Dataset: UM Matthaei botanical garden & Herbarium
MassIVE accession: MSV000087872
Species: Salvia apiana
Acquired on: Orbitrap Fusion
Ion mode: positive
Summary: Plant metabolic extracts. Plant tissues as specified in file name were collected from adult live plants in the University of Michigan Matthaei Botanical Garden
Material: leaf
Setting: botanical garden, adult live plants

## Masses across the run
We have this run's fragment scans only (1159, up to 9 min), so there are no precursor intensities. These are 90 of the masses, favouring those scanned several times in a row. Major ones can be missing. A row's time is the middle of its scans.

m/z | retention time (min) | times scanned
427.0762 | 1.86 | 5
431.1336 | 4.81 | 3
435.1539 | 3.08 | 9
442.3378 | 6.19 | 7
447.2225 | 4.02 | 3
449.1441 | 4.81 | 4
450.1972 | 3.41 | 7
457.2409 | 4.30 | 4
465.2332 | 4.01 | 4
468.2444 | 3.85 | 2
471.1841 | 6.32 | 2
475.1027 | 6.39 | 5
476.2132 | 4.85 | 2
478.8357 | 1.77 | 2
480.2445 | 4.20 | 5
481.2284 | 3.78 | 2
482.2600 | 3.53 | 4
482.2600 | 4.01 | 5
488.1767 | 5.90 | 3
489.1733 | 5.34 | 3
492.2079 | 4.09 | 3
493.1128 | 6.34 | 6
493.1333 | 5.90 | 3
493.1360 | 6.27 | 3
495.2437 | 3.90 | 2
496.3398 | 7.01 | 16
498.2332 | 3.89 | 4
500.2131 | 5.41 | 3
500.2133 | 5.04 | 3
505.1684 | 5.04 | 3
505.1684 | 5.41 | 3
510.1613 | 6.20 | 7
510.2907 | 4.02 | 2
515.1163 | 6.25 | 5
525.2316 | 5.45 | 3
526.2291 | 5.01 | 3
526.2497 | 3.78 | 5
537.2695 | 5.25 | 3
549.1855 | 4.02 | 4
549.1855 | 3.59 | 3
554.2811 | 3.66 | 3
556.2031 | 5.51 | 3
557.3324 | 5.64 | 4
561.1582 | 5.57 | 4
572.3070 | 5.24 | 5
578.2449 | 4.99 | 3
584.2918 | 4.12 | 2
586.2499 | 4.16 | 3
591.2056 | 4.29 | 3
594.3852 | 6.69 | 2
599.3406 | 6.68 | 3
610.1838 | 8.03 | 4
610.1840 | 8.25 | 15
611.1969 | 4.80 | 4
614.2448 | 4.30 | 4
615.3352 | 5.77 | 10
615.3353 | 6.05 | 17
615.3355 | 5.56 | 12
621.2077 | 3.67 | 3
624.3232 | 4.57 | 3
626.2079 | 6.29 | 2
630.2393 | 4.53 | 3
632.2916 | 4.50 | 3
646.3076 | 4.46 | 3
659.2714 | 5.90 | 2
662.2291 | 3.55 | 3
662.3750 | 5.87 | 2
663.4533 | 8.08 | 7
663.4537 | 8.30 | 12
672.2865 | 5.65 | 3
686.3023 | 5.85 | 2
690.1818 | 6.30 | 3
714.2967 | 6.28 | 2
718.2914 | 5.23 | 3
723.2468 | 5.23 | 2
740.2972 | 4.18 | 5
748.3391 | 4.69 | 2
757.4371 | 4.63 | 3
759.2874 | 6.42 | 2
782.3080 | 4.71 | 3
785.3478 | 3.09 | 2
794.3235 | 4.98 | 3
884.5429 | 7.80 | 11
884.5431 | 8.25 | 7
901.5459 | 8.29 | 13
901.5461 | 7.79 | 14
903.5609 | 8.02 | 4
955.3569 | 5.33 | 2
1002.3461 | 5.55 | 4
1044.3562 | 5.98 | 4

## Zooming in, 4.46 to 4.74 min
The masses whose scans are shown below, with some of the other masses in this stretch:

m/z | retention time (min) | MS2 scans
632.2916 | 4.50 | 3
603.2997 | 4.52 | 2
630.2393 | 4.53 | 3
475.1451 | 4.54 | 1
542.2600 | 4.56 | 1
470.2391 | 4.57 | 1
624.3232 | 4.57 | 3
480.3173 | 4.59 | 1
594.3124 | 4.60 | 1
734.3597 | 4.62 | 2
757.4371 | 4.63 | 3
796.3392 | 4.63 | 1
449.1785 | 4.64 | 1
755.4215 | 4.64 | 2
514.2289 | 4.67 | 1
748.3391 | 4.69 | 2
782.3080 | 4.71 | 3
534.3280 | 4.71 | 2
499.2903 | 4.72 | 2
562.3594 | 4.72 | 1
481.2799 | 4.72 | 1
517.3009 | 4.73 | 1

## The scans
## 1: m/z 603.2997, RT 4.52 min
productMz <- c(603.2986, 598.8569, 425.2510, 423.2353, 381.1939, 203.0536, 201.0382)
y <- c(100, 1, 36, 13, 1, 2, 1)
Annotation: Peaks explained: 425.2510 C21H38NaO7+, 423.2353 C21H36NaO7+, 203.0536 C6H12NaO6+. Likely formula C27H48O13 ([M+Na]+, ion C27H48NaO13+). (p = 0.97).
Structure candidates for C27H48O13 [M+Na]+, most likely first:
- C=CC(C)(CCC=C(C)CCC(OC1OC(CO)C(O)C(O)C1O)C(C)(C)O)OC1OC(CO)C(O)C(O)C1O (in silico): 0.13
- C=CC(C)(CCC=C(C)CCC(O)C(C)(C)OC1OC(CO)C(O)C(O)C1O)OC1OC(CO)C(O)C(O)C1O (in silico): 0.05
- other: 0.82

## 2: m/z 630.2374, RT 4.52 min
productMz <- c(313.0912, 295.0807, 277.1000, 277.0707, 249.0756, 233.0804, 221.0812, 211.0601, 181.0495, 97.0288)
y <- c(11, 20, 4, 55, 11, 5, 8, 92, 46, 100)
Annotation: Assigned ions: 277.0707 C14H13O6+, 211.0601 C10H11O5+, 181.0495 C9H9O4+, 97.0288 C5H5O2+. Likely formula C28H36O15 ([M+NH4]+, ion C28H40NO15+). (p = 1.00). Class: Tannins.
Structure candidates for C28H36O15 [M+NH4]+, most likely first:
- COc1cc(C(=O)OCC2(O)COC(OC3C(OCCc4ccc(O)cc4)OC(CO)C(O)C3O)C2O)cc(OC)c1O: 0.24
- Eryciboside h, COc1cc(C(=O)OCC2(O)COC(OCC3OC(OCCc4ccc(O)cc4)C(O)C(O)C3O)C2O)cc(OC)c1O: 0.19
- other: 0.57

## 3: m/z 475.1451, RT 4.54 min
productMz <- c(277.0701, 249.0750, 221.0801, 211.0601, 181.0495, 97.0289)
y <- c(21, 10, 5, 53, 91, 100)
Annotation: Peaks explained: 277.0701 C14H13O6+, 249.0750 C13H13O5+, 221.0801 C12H13O4+, 211.0601 C10H11O5+, 181.0495 C9H9O4+, 97.0289 C5H5O2+. The ion is C20H27O13+. (p = 0.98) Class: Tannins.

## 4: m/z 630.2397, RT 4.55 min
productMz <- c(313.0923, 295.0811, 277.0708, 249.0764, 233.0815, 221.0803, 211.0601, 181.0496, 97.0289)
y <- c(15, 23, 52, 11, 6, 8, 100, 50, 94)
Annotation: Peaks explained: 277.0708 C14H13O6+, 211.0601 C10H11O5+, 181.0496 C9H9O4+, 97.0289 C5H5O2+. Likely formula C28H36O15 ([M+NH4]+, ion C28H40NO15+). (p = 1.00).
Structure candidates for C28H36O15 [M+NH4]+, most likely first:
- COc1cc(C(=O)OCC2(O)COC(OC3C(OCCc4ccc(O)cc4)OC(CO)C(O)C3O)C2O)cc(OC)c1O: 0.24
- Eryciboside h, COc1cc(C(=O)OCC2(O)COC(OCC3OC(OCCc4ccc(O)cc4)C(O)C(O)C3O)C2O)cc(OC)c1O: 0.19
- other: 0.57

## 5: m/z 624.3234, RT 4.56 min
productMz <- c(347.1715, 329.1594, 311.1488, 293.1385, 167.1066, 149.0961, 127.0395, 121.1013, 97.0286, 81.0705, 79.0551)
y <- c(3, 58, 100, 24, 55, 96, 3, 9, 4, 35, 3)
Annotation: Formula candidates: C28H50NO14+, score 0.65. The first would be C28H46O14 as [M+NH4]+. If C28H50NO14+: assigned product ions: 311.1488 C16H23O6+, 149.0961 C10H13O+.

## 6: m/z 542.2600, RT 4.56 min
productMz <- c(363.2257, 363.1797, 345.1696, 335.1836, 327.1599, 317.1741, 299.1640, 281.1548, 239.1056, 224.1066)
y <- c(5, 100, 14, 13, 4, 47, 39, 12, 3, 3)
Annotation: Peaks explained: 363.1797 C20H27O6+, 317.1741 C19H25O4+, 299.1640 C19H23O3+. Likely formula C26H36O11 ([M+NH4]+, ion C26H40NO11+). (p = 0.95)

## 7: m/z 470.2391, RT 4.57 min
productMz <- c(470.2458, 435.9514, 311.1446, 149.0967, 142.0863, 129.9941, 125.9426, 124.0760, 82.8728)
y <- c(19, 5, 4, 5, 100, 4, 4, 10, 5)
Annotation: Best ion formula, uncertain: C23H36NO9+. This scan alone may not settle the call. (p = 0.72)

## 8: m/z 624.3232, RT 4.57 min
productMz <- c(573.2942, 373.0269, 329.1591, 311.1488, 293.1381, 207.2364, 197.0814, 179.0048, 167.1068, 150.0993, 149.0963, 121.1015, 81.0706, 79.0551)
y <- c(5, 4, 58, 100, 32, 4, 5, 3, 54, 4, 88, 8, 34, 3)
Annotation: By mass alone: 149.0963 C10H13O+, 121.1015 C9H13+, 81.0706 C6H9+.

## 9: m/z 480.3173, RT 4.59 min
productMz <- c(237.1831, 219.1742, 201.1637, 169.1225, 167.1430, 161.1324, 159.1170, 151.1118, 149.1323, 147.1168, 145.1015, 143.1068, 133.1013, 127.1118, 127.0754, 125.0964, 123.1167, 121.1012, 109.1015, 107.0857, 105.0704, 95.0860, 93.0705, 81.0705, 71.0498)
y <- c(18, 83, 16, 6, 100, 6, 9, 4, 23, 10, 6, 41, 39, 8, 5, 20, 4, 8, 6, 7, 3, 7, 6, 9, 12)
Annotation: Fragments: 219.1742 C15H23O+, 167.1430 C11H19O+. Likely formula C23H42O9 ([M+NH4]+, ion C23H46NO9+). (p = 0.94)

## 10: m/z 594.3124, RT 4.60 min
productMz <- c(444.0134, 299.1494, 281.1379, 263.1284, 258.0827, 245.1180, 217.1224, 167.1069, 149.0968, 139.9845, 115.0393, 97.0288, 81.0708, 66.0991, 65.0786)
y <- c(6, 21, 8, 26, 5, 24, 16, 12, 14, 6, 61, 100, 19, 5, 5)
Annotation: Fragment formulas: 263.1284 C15H19O4+, 115.0393 C5H7O3+, 97.0288 C5H5O2+. Likely formula C27H44O13 ([M+NH4]+, ion C27H48NO13+). (p = 0.97)

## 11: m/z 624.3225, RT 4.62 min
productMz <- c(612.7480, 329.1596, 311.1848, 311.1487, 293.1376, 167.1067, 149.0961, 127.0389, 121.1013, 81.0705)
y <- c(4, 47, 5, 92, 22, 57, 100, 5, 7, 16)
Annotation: Formula candidates: C28H50NO14+, score 0.68. If C28H50NO14+: fragment formulas: 329.1596 C16H25O7+, 311.1487 C16H23O6+, 167.1067 C10H15O2+, 149.0961 C10H13O+.

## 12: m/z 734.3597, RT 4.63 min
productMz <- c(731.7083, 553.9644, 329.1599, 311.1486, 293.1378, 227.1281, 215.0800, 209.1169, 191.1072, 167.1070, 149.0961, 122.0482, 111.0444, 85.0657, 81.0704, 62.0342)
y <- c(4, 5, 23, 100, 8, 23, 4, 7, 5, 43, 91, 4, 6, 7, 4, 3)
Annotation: Formula candidates: C34H56NO16+, score 0.70. The first would be C34H52O16 as [M+NH4]+. If C34H56NO16+: assigned ions: 311.1486 C16H23O6+, 227.1281 C12H19O4+, 167.1070 C10H15O2+, 149.0961 C10H13O+.

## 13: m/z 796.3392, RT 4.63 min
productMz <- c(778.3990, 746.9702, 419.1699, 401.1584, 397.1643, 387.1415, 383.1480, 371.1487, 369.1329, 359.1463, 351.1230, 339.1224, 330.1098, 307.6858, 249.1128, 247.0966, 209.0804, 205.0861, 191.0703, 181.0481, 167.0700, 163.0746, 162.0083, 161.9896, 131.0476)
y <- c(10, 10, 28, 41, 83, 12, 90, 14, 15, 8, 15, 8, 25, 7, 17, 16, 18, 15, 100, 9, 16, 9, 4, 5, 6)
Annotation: Assigned product ions: 383.1480 C22H23O6+, 191.0703 C11H11O3+. Likely formula C38H50O17 ([M+NH4]+, ion C38H54NO17+). (p = 0.98)

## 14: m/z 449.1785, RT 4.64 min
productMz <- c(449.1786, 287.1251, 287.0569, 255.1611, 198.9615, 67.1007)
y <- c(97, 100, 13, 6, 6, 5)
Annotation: The ion is C21H30NaO9+. (p = 0.93)

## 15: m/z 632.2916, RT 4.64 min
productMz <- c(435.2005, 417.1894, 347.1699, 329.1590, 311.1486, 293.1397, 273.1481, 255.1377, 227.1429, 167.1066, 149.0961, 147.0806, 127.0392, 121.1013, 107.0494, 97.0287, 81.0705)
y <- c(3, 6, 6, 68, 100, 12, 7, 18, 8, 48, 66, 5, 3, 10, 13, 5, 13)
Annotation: Fragment formulas: 329.1590 C16H25O7+, 311.1486 C16H23O6+, 167.1066 C10H15O2+, 149.0961 C10H13O+. Likely formula C29H42O14 ([M+NH4]+, ion C29H46NO14+). (p = 0.99) Class: Saccharolipids.

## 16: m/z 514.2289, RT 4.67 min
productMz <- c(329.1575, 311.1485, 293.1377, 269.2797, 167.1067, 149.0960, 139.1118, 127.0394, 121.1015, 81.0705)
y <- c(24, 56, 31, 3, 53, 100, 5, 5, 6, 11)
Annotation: Assigned product ions: 311.1485 C16H23O6+, 293.1377 C16H21O5+, 167.1067 C10H15O2+, 149.0960 C10H13O+. Likely formula C24H32O11 ([M+NH4]+, ion C24H36NO11+). (p = 0.99). Class: Tannins.
Structure candidates for C24H32O11 [M+NH4]+, most likely first:
- COc1cc(C(=O)O)ccc1OC1OC(COC(=O)C2=CCC(C(C)(C)O)CC2)C(O)C(O)C1O (in silico): 0.17
- other: 0.83

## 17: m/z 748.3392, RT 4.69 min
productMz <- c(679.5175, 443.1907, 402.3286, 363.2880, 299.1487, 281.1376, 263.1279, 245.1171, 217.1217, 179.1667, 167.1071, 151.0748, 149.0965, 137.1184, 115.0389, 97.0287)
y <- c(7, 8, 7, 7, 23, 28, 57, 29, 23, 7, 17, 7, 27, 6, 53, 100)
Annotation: Peaks explained: 263.1279 C15H19O4+, 245.1171 C15H17O3+, 115.0389 C5H7O3+, 97.0287 C5H5O2+. Likely formula C34H50O17 ([M+NH4]+, ion C34H54NO17+). (p = 0.85)

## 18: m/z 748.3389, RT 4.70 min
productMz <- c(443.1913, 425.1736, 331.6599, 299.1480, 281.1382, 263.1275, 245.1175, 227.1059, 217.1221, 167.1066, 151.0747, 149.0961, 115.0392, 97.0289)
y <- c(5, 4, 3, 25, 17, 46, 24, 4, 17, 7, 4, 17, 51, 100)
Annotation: Fragment formulas: 263.1275 C15H19O4+, 115.0392 C5H7O3+, 97.0289 C5H5O2+. Likely formula C34H50O17 ([M+NH4]+, ion C34H54NO17+). (p = 0.85)

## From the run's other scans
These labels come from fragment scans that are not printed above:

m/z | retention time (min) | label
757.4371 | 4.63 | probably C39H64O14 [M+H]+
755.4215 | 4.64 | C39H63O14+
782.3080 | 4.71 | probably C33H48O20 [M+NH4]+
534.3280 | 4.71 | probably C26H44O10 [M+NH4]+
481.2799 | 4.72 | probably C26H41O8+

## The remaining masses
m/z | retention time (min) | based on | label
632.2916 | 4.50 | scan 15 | probably C29H42O14 [M+NH4]+
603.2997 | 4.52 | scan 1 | probably C27H48O13 [M+Na]+
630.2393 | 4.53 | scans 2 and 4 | probably C28H36O15 [M+NH4]+
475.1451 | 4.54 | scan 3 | C20H27O13+
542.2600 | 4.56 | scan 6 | probably C26H36O11 [M+NH4]+
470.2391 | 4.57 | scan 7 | tentatively C23H36NO9+
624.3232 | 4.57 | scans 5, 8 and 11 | unlabelled
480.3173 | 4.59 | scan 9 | probably C23H42O9 [M+NH4]+
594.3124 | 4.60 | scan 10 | probably C27H44O13 [M+NH4]+
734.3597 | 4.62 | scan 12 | unlabelled
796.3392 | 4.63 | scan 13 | probably C38H50O17 [M+NH4]+
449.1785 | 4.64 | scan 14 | C21H30NaO9+
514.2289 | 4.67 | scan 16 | probably C24H32O11 [M+NH4]+
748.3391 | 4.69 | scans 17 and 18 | probably C34H50O17 [M+NH4]+
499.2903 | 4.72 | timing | probably [M+H-H2O]+ of the molecule that gives 534.3280 (C26H44O10)
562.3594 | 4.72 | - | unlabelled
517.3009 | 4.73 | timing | probably [M+H]+ of the molecule that gives 534.3280 (C26H44O10)

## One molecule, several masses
- At 4.71 min, 3 masses probably come from one molecule, C26H44O10: 534.3280 [M+NH4]+, 517.3009 [M+H]+ and 499.2903 [M+H-H2O]+.